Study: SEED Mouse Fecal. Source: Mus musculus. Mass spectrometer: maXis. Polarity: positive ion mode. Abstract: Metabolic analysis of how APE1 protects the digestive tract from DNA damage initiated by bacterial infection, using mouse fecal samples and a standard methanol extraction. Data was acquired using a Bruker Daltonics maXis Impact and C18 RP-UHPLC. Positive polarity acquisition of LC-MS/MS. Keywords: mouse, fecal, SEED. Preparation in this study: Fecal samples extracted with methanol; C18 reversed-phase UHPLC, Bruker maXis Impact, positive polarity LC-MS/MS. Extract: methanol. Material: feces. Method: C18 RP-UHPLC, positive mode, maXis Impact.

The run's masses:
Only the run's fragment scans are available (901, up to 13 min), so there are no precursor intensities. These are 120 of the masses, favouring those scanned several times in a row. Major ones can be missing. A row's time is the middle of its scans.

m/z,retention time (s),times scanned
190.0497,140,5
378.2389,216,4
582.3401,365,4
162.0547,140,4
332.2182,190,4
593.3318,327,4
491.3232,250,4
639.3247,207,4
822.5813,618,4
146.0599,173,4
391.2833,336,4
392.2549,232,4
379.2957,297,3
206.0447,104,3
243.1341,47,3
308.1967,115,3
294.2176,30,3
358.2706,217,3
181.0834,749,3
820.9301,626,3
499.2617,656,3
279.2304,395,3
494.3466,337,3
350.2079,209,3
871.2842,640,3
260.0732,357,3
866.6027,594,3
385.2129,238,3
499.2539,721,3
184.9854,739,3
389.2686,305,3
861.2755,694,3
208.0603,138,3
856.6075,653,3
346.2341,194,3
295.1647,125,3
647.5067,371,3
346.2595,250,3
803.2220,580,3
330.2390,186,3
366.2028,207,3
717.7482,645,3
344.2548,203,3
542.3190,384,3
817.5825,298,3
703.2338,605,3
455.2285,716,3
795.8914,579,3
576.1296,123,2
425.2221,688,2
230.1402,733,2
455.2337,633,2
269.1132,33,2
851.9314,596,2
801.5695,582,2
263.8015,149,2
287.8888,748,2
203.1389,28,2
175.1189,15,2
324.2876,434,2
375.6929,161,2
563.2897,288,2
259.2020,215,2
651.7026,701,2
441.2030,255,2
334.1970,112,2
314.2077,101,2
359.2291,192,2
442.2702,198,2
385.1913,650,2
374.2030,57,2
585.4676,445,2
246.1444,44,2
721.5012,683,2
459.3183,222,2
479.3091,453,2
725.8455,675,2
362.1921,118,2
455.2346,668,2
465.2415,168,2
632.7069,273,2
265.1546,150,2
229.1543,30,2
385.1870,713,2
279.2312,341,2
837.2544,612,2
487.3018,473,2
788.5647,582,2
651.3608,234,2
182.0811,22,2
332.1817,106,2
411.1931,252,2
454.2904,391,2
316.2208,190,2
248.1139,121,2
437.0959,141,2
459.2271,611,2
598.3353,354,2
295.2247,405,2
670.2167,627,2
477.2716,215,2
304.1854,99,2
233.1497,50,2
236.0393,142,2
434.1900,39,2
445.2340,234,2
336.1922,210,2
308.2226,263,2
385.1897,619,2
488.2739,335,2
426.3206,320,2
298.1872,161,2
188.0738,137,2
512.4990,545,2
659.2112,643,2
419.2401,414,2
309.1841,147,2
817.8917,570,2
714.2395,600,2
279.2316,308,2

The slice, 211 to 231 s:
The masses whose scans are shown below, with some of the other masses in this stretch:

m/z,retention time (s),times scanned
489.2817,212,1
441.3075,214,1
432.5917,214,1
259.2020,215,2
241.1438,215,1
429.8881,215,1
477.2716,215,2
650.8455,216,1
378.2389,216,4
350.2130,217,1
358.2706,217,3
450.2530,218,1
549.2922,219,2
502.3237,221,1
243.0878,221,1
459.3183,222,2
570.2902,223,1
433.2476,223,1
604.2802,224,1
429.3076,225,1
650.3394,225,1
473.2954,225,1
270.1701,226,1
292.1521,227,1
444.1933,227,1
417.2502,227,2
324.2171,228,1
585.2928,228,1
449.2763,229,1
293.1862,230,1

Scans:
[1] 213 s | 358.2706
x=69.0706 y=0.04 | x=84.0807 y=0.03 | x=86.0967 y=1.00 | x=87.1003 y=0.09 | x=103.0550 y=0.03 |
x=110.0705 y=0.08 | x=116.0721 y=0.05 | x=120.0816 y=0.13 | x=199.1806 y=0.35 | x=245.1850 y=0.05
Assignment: Tentatively Leu-leu-leu, CC(C)CC(N)C(=O)NC(CC(C)C)C(=O)NC(CC(C)C)C(=O)O or a related isomer (C18H35N3O4, [M+H]+).
Peak formulas, by exact mass: m/z 86.0967 C5H12N+; m/z 110.0705 C5H8N3+; m/z 116.0721 C5H10NO2+; m/z 120.0816 C8H10N+; m/z 199.1806 C11H23N2O+; m/z 245.1850 C12H25N2O3+
Candidates for C18H35N3O4 [M+H]+, with the chance of each: Leu-leu-leu, CC(C)CC(N)C(=O)NC(CC(C)C)C(=O)NC(CC(C)C)C(=O)O, p=20%; Ile-Ile-Ile, CCC(C)C(N)C(=O)NC(C(=O)NC(C(=O)O)C(C)CC)C(C)CC, p=5%; not listed, p=75%

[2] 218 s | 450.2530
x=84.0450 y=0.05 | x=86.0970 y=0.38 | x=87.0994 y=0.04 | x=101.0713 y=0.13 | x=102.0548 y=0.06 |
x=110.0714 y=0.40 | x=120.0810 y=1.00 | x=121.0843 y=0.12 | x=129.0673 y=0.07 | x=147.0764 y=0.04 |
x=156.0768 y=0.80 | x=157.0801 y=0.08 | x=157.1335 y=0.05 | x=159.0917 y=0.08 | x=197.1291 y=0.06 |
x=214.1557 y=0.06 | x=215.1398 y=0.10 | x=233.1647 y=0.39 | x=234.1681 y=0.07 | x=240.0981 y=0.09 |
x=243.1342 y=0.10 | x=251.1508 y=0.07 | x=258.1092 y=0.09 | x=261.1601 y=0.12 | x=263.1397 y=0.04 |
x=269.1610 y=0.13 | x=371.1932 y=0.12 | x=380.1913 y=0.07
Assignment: Ion formula probably C21H37N3NaO6+. Another ion of the same compound would help confirm this.
Peak formulas, by exact mass: m/z 84.0450 C4H6NO+; m/z 86.0970 C5H12N+; m/z 101.0713 C4H9N2O+; m/z 102.0548 C4H8NO2+; m/z 110.0714 C5H8N3+; m/z 120.0810 C8H10N+; m/z 157.1335 C8H17N2O+; m/z 159.0917 C10H11N2+; m/z 233.1647 C14H21N2O+; m/z 269.1610 C15H22N2NaO+

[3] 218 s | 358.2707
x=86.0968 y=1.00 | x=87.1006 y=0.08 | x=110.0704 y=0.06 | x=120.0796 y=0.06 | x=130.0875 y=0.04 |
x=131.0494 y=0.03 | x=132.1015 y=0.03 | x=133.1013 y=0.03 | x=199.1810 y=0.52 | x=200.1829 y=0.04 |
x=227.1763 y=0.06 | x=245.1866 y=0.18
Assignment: C18H36N3O4+; most likely C18H35N3O4 as [M+H]+. No structure assigned.
Peak formulas, by exact mass: m/z 86.0968 C5H12N+; m/z 110.0704 C5H8N3+; m/z 120.0796 C8H10N+; m/z 130.0875 C6H12NO2+; m/z 199.1810 C11H23N2O+
Candidates for C18H35N3O4 [M+H]+, with the chance of each: Leu-leu-leu, CC(C)CC(N)C(=O)NC(CC(C)C)C(=O)NC(CC(C)C)C(=O)O, p=15%; Ile-Ile-Ile, CCC(C)C(N)C(=O)NC(C(=O)NC(C(=O)O)C(C)CC)C(C)CC, p=4%; not listed, p=81%

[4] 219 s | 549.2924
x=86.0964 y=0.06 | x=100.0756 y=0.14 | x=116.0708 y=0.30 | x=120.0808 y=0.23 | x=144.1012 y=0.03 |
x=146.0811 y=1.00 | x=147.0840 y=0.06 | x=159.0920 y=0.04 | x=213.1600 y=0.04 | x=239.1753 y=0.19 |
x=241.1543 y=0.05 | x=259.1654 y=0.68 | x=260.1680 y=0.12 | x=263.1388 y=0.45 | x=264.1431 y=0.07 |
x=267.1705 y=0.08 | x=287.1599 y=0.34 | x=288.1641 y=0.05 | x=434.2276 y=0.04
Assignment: Fragments with one fitting formula: 116.0708 C5H10NO2+, 86.0964 C5H12N+. Formula: undetermined. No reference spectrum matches.

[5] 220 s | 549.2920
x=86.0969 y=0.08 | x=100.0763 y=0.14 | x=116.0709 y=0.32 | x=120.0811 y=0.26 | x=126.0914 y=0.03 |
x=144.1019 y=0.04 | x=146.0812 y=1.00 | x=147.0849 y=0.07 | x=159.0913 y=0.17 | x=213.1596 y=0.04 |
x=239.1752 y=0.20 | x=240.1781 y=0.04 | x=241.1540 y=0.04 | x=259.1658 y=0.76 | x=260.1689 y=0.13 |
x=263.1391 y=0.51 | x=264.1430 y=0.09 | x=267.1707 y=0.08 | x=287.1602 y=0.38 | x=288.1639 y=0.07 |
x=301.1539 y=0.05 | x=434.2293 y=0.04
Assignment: Fragments with one fitting formula: 116.0709 C5H10NO2+, 86.0969 C5H12N+. Formula: undetermined. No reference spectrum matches.

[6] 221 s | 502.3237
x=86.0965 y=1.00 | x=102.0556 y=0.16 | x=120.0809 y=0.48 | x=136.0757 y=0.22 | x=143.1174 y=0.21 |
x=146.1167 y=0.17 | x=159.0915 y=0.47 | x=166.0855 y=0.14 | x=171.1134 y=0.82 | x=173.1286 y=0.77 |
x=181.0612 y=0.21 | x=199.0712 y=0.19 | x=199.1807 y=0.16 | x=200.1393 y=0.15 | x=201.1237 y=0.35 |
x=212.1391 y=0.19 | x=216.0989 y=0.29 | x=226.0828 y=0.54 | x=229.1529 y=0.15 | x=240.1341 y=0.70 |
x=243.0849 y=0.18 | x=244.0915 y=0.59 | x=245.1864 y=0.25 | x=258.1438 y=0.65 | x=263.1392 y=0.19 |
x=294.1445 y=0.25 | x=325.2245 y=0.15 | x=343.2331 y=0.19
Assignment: Ion formula probably C23H44N5O7+.
Peak formulas, by exact mass: m/z 86.0965 C5H12N+; m/z 102.0556 C4H8NO2+; m/z 120.0809 C8H10N+; m/z 136.0757 C8H10NO+; m/z 143.1174 C7H15N2O+; m/z 146.1167 C7H16NO2+; m/z 159.0915 C10H11N2+; m/z 166.0855 C9H12NO2+; m/z 171.1134 C8H15N2O2+; m/z 173.1286 C8H17N2O2+; m/z 181.0612 C8H9N2O3+; m/z 199.0712 C8H11N2O4+; m/z 199.1807 C11H23N2O+; m/z 200.1393 C9H18N3O2+; m/z 201.1237 C9H17N2O3+; m/z 212.1391 C10H18N3O2+; m/z 229.1529 C11H21N2O3+; m/z 240.1341 C11H18N3O3+; m/z 244.0915 C9H14N3O5+; m/z 258.1438 C11H20N3O4+

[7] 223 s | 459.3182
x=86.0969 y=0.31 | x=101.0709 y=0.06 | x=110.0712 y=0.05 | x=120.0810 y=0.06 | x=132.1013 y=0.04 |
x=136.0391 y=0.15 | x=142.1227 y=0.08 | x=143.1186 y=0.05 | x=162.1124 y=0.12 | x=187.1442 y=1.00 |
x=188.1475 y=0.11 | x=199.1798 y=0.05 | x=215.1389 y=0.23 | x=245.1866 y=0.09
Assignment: The ion is C22H43N4O6+.
Peak formulas, by exact mass: m/z 86.0969 C5H12N+; m/z 101.0709 C4H9N2O+; m/z 110.0712 C5H8N3+; m/z 120.0810 C8H10N+; m/z 136.0391 C7H6NO2+; m/z 142.1227 C8H16NO+; m/z 143.1186 C7H15N2O+; m/z 162.1124 C7H16NO3+; m/z 187.1442 C9H19N2O2+; m/z 199.1798 C11H23N2O+; m/z 215.1389 C10H19N2O3+

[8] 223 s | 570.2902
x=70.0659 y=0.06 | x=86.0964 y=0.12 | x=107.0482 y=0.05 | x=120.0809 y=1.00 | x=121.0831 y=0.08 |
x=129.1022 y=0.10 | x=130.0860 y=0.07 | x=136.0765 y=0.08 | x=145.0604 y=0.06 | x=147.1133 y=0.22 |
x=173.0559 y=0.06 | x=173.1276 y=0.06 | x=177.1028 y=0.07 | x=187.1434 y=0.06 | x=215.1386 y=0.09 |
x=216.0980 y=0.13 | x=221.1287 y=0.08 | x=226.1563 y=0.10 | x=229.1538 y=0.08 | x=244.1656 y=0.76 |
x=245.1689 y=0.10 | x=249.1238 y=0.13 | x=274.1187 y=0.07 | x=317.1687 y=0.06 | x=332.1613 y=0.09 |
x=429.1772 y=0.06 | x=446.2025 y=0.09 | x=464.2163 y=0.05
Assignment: Fragments with one fitting formula: 86.0964 C5H12N+, 70.0659 C4H8N+. Formula: undetermined. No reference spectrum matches.

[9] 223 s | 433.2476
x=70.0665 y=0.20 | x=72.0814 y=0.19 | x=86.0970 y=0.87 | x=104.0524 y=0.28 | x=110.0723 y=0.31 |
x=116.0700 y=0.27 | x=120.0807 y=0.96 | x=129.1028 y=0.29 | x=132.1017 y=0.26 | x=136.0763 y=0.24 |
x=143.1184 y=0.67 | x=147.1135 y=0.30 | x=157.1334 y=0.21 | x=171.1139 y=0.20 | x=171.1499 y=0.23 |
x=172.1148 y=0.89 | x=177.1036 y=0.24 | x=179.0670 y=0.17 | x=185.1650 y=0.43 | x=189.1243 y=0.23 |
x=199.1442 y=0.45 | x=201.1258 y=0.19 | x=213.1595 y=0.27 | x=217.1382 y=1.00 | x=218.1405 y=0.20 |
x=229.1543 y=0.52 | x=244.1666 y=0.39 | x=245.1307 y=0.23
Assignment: Fragments with one fitting formula: 116.0700 C5H10NO2+, 86.0970 C5H12N+, 72.0814 C4H10N+, 70.0665 C4H8N+. Formula: undetermined. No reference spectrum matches.

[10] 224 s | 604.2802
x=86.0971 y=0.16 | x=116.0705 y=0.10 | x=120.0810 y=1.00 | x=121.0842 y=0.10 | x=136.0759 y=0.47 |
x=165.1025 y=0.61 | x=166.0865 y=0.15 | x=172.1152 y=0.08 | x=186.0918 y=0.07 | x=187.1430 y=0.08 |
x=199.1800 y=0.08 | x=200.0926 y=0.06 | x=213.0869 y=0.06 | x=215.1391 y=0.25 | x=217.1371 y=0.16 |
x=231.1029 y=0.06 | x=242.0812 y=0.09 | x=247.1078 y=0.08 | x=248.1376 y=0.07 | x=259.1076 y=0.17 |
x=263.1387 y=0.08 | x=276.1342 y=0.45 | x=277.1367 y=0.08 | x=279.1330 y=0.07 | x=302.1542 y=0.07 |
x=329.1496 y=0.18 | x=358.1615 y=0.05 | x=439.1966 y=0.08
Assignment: Ion formula probably C32H38N5O7+. This scan alone may not settle the call.
Peak formulas, by exact mass: m/z 86.0971 C5H12N+; m/z 116.0705 C5H10NO2+; m/z 120.0810 C8H10N+; m/z 136.0759 C8H10NO+; m/z 165.1025 C9H13N2O+; m/z 166.0865 C9H12NO2+; m/z 186.0918 C12H12NO+; m/z 187.1430 C9H19N2O2+; m/z 199.1800 C11H23N2O+; m/z 213.0869 C9H13N2O4+; m/z 215.1391 C10H19N2O3+; m/z 242.0812 C14H12NO3+; m/z 247.1078 C13H15N2O3+; m/z 248.1376 C13H18N3O2+; m/z 259.1076 C14H15N2O3+; m/z 263.1387 C14H19N2O3+; m/z 279.1330 C14H19N2O4+; m/z 302.1542 C21H20NO+
Candidates for C32H37N5O7 [M+H]+, with the chance of each: NC(=O)CCC(NC(=O)C(N)Cc1ccccc1)C(=O)NC(Cc1ccc(O)cc1)C(=O)NC(Cc1ccccc1)C(=O)O (in silico), p=12%; not listed, p=88%

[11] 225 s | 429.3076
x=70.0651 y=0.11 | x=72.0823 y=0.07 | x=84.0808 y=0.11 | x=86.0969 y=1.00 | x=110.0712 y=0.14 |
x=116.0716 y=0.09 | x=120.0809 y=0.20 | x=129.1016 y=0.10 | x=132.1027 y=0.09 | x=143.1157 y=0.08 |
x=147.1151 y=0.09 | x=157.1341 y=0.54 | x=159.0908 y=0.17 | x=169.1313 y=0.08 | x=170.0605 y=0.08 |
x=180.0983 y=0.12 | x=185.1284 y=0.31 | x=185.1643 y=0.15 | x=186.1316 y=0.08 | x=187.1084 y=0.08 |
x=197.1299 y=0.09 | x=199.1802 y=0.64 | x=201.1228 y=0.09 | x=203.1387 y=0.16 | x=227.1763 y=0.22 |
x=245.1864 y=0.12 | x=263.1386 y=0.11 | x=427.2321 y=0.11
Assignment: C21H41N4O5+; most likely C21H40N4O5 as [M+H]+. No structure assigned.
Peak formulas, by exact mass: m/z 70.0651 C4H8N+; m/z 72.0823 C4H10N+; m/z 84.0808 C5H10N+; m/z 86.0969 C5H12N+; m/z 110.0712 C5H8N3+; m/z 116.0716 C5H10NO2+; m/z 120.0809 C8H10N+; m/z 129.1016 C6H13N2O+; m/z 132.1027 C6H14NO2+; m/z 143.1157 C7H15N2O+; m/z 147.1151 C11H15+; m/z 157.1341 C8H17N2O+; m/z 159.0908 C10H11N2+; m/z 169.1313 C9H17N2O+; m/z 170.0605 C11H8NO+; m/z 180.0983 C5H14N3O4+; m/z 185.1284 C9H17N2O2+; m/z 185.1643 C10H21N2O+; m/z 187.1084 C8H15N2O3+; m/z 199.1802 C11H23N2O+; m/z 201.1228 C9H17N2O3+; m/z 203.1387 C9H19N2O3+; m/z 245.1864 C12H25N2O3+

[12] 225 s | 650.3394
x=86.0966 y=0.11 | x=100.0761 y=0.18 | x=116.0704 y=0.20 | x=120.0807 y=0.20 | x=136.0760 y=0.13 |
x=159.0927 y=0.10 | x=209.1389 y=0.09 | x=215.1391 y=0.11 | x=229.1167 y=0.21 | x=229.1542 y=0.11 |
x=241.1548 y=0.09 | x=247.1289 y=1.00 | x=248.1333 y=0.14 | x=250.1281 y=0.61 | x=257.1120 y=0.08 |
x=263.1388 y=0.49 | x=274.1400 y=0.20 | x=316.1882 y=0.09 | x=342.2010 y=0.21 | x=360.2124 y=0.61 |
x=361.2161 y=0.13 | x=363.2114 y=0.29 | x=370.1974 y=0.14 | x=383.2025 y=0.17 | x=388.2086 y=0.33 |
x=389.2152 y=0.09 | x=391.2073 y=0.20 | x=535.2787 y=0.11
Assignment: C31H48N5O10+; most likely C31H47N5O10 as [M+H]+. No structure assigned.
Peak formulas, by exact mass: m/z 86.0966 C5H12N+; m/z 100.0761 C5H10NO+; m/z 116.0704 C5H10NO2+; m/z 120.0807 C8H10N+; m/z 136.0760 C8H10NO+; m/z 159.0927 C10H11N2+; m/z 215.1391 C10H19N2O3+; m/z 229.1167 C10H17N2O4+; m/z 229.1542 C11H21N2O3+; m/z 241.1548 C12H21N2O3+; m/z 247.1289 C10H19N2O5+; m/z 257.1120 C11H17N2O5+; m/z 263.1388 C14H19N2O3+; m/z 535.2787 C26H39N4O8+

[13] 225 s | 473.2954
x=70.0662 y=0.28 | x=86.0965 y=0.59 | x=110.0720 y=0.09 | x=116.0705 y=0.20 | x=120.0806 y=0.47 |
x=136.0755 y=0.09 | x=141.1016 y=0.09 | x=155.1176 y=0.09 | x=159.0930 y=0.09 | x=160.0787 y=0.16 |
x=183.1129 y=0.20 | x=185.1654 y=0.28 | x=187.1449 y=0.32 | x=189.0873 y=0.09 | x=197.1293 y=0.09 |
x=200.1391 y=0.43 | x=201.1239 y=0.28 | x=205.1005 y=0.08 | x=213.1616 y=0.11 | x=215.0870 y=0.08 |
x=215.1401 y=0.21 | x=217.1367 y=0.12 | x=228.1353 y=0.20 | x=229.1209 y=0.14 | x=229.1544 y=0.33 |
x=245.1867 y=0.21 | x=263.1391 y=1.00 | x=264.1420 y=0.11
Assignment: Fragments with one fitting formula: 116.0705 C5H10NO2+, 86.0965 C5H12N+, 70.0662 C4H8N+. Formula: undetermined. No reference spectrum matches.

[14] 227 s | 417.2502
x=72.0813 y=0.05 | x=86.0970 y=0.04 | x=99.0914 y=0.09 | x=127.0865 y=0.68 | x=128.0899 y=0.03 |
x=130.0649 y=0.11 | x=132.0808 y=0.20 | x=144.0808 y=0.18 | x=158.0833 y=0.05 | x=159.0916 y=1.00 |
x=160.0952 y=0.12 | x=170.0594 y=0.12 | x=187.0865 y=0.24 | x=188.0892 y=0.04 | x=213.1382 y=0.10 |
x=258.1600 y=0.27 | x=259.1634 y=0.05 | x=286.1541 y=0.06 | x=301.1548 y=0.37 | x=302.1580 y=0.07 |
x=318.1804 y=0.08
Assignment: C22H33N4O4+; most likely C22H32N4O4 as [M+H]+. No structure assigned. Class: Polypeptides.
Peak formulas, by exact mass: m/z 72.0813 C4H10N+; m/z 99.0914 C5H11N2+; m/z 127.0865 C6H11N2O+; m/z 130.0649 C9H8N+; m/z 132.0808 C9H10N+; m/z 144.0808 C10H10N+; m/z 159.0916 C10H11N2+; m/z 170.0594 C11H8NO+; m/z 187.0865 C11H11N2O+; m/z 213.1382 C14H17N2+; m/z 258.1600 C15H20N3O+; m/z 286.1541 C16H20N3O2+; m/z 301.1548 C17H21N2O3+; m/z 318.1804 C17H24N3O3+ (C5H9NO lost)
Candidates for C22H32N4O4 [M+H]+, with the chance of each: CC(C)CC(NC(=O)C(Cc1c[nH]c2ccccc12)NC(=O)C(N)C(C)C)C(=O)O, p=8%; CCC(C)C(NC(=O)C(Cc1c[nH]c2ccccc12)NC(=O)C(N)C(C)C)C(=O)O, p=5%; not listed, p=87%

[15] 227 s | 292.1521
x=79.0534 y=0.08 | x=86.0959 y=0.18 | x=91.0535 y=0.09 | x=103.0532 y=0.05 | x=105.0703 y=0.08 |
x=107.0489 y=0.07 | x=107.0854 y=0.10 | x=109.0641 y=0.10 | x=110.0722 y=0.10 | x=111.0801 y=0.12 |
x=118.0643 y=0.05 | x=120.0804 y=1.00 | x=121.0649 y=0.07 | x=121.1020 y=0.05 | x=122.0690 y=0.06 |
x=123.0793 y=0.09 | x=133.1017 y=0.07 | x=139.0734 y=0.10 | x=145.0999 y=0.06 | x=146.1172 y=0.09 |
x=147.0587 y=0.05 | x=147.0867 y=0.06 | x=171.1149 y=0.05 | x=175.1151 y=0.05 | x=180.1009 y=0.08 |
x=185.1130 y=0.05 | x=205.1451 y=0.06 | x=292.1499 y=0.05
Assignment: C14H23NNaO4+; most likely C14H23NO4 as [M+Na]+. No structure assigned. Another ion of the same compound would help confirm this.
Peak formulas, by exact mass: m/z 86.0959 C5H12N+; m/z 91.0535 C7H7+; m/z 105.0703 C8H9+; m/z 107.0489 C7H7O+; m/z 107.0854 C8H11+; m/z 109.0641 C7H9O+; m/z 111.0801 C7H11O+; m/z 118.0643 C8H8N+; m/z 120.0804 C8H10N+; m/z 121.0649 C8H9O+; m/z 121.1020 C9H13+; m/z 133.1017 C10H13+; m/z 146.1172 C7H16NO2+; m/z 185.1130 C8H18NaO3+; m/z 292.1499 precursor

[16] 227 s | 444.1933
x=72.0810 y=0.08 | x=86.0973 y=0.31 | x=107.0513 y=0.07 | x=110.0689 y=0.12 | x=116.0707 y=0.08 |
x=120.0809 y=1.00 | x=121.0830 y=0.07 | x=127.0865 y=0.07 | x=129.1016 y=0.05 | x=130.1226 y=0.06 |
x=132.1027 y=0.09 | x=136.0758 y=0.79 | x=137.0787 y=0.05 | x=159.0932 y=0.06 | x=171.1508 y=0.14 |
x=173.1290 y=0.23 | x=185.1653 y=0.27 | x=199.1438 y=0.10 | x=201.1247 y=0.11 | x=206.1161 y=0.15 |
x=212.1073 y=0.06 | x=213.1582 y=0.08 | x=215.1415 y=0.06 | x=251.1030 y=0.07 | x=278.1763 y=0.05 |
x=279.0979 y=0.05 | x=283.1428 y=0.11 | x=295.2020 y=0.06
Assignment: Fragments with one fitting formula: 116.0707 C5H10NO2+, 86.0973 C5H12N+, 72.0810 C4H10N+. Formula candidates: C23H30N3O4S+, score 0.20. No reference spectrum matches.

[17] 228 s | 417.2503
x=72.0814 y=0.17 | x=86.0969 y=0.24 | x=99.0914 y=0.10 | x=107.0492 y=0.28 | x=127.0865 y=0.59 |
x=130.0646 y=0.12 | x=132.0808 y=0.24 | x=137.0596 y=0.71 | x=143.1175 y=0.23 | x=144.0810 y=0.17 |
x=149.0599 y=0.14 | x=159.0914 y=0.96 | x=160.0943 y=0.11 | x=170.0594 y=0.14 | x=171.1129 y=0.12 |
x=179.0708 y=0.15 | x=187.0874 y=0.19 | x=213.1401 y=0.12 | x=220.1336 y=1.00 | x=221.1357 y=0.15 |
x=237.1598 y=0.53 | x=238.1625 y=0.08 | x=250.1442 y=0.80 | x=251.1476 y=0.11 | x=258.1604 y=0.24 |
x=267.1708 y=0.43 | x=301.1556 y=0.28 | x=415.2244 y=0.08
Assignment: C22H33N4O4+; most likely C22H32N4O4 as [M+H]+. No structure assigned. This scan alone may not settle the call.
Peak formulas, by exact mass: m/z 72.0814 C4H10N+; m/z 86.0969 C5H12N+; m/z 99.0914 C5H11N2+; m/z 107.0492 C7H7O+; m/z 127.0865 C6H11N2O+; m/z 130.0646 C9H8N+; m/z 132.0808 C9H10N+; m/z 137.0596 C8H9O2+; m/z 143.1175 C7H15N2O+; m/z 144.0810 C10H10N+; m/z 149.0599 C9H9O2+; m/z 159.0914 C10H11N2+; m/z 170.0594 C11H8NO+; m/z 171.1129 C8H15N2O2+; m/z 179.0708 C10H11O3+; m/z 187.0874 C11H11N2O+; m/z 213.1401 C14H17N2+; m/z 220.1336 C13H18NO2+; m/z 237.1598 C13H21N2O2+; m/z 250.1442 C14H20NO3+; m/z 258.1604 C15H20N3O+; m/z 301.1556 C17H21N2O3+
Candidates for C22H32N4O4 [M+H]+, with the chance of each: CC(C)CC(NC(=O)C(Cc1c[nH]c2ccccc12)NC(=O)C(N)C(C)C)C(=O)O, p=7%; CCC(C)C(NC(=O)C(Cc1c[nH]c2ccccc12)NC(=O)C(N)C(C)C)C(=O)O, p=4%; not listed, p=89%

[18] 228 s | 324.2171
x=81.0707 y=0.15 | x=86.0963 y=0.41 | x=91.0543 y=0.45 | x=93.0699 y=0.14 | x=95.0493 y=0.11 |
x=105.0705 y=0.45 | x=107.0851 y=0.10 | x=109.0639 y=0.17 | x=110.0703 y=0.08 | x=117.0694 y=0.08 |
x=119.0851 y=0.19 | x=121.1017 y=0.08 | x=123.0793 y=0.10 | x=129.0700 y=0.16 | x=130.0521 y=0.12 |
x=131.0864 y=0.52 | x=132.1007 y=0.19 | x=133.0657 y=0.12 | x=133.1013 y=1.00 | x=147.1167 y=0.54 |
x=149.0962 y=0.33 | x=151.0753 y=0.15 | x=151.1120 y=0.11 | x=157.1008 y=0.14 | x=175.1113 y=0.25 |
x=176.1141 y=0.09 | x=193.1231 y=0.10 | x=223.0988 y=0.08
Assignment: [M+H]+ of C18H29NO4; probably JA-L-Ile, CCC=CCC1C(=O)CCC1CC(=O)NC(C(=O)O)C(C)CC or a near isomer. This scan alone may not settle the call.
Peak formulas, by exact mass: m/z 81.0707 C6H9+; m/z 86.0963 C5H12N+; m/z 91.0543 C7H7+; m/z 93.0699 C7H9+; m/z 95.0493 C6H7O+; m/z 105.0705 C8H9+; m/z 107.0851 C8H11+; m/z 109.0639 C7H9O+; m/z 117.0694 C9H9+; m/z 119.0851 C9H11+; m/z 121.1017 C9H13+; m/z 123.0793 C8H11O+; m/z 129.0700 C10H9+; m/z 131.0864 C10H11+; m/z 132.1007 C6H14NO2+; m/z 133.0657 C9H9O+; m/z 133.1013 C10H13+; m/z 147.1167 C11H15+; m/z 149.0962 C10H13O+; m/z 151.0753 C9H11O2+; m/z 151.1120 C10H15O+; m/z 157.1008 C12H13+; m/z 175.1113 C12H15O+; m/z 193.1231 C12H17O2+
Candidates for C18H29NO4 [M+H]+, with the chance of each: JA-L-Ile, CCC=CCC1C(=O)CCC1CC(=O)NC(C(=O)O)C(C)CC, p=38%; CCC=CCC1C(=O)CCC1CC(=O)NC(CC(C)C)C(=O)O, p=13%; not listed, p=49%

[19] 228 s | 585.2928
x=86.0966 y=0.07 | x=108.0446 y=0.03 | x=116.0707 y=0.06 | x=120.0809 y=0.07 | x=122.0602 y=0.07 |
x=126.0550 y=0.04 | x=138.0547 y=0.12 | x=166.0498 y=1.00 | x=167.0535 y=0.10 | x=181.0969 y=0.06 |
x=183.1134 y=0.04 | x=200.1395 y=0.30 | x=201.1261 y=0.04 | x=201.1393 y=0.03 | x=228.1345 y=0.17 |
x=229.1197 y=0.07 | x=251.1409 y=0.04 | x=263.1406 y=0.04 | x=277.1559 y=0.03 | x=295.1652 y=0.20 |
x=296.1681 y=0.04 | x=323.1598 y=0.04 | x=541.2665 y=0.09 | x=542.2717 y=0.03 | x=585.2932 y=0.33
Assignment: Fragments with one fitting formula: 120.0809 C8H10N+, 116.0707 C5H10NO2+, 86.0966 C5H12N+. Formula: undetermined. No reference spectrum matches.

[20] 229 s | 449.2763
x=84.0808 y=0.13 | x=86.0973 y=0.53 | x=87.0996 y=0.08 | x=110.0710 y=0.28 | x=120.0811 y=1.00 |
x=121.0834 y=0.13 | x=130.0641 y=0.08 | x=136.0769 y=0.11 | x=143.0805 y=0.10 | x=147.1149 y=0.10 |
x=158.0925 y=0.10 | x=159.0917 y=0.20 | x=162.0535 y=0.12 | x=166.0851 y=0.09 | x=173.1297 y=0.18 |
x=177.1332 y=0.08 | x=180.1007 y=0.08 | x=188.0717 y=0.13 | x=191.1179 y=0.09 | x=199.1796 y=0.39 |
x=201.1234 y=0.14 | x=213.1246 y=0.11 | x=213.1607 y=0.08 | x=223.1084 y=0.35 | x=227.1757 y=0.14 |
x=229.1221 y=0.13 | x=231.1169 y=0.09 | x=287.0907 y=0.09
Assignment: Ion formula probably C23H37N4O5+.
Peak formulas, by exact mass: m/z 84.0808 C5H10N+; m/z 86.0973 C5H12N+; m/z 110.0710 C5H8N3+; m/z 120.0811 C8H10N+; m/z 130.0641 C9H8N+; m/z 136.0769 C8H10NO+; m/z 143.0805 C6H11N2O2+; m/z 147.1149 C11H15+; m/z 158.0925 C6H12N3O2+; m/z 159.0917 C10H11N2+; m/z 162.0535 C9H8NO2+; m/z 166.0851 C9H12NO2+; m/z 173.1297 C8H17N2O2+; m/z 177.1332 C6H17N4O2+; m/z 180.1007 C10H14NO2+; m/z 188.0717 C11H10NO2+; m/z 191.1179 C11H15N2O+; m/z 199.1796 C11H23N2O+; m/z 201.1234 C9H17N2O3+; m/z 227.1757 C12H23N2O2+; m/z 229.1221 C15H17O2+; m/z 231.1169 C18H15+
Candidates for C23H36N4O5 [M+H]+, with the chance of each: CC(C)CC(N)C(=O)NC(CC(C)C)C(=O)NCC(=O)NC(Cc1ccccc1)C(=O)O, p=15%; CCC(C)C(N)C(=O)NC(C(=O)NCC(=O)NC(Cc1ccccc1)C(=O)O)C(C)CC, p=4%; CC(C)CC(N)C(=O)NC(CC(C)C)C(=O)NC(Cc1ccccc1)C(=O)NCC(=O)O (in silico), p=3%; not listed, p=78%

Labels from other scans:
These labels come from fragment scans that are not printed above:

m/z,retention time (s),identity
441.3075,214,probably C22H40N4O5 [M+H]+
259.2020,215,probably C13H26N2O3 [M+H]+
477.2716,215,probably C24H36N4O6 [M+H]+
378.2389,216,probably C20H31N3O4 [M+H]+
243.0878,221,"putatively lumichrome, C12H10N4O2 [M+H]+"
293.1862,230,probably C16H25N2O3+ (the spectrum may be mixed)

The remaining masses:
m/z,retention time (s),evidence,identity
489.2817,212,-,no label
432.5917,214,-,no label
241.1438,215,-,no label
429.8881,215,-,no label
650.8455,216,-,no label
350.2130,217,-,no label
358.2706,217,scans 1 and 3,"tentatively Leu-leu-leu or an isomer, C18H35N3O4 [M+H]+"
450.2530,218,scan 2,tentatively C21H37N3NaO6+
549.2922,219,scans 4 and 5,no label
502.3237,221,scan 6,tentatively C23H44N5O7+
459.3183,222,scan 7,C22H43N4O6+
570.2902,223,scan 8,no label
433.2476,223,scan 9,no label
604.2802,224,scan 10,tentatively C32H38N5O7+
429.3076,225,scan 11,probably C21H40N4O5 [M+H]+
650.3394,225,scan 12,probably C31H47N5O10 [M+H]+
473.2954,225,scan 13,no label
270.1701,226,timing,probably [M+H]+ of the molecule that gives 292.1521 (C14H23NO4)
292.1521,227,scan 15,probably C14H23NO4 [M+Na]+
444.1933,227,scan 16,no label
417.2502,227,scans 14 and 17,probably C22H32N4O4 [M+H]+
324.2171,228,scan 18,"likely JA-L-Ile or an isomer, C18H29NO4 [M+H]+"
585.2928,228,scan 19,no label
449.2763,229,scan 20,tentatively C23H37N4O5+

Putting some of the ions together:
- At 227 s, 2 masses probably come from one molecule, C14H23NO4: 292.1521 [M+Na]+ and 270.1701 [M+H]+.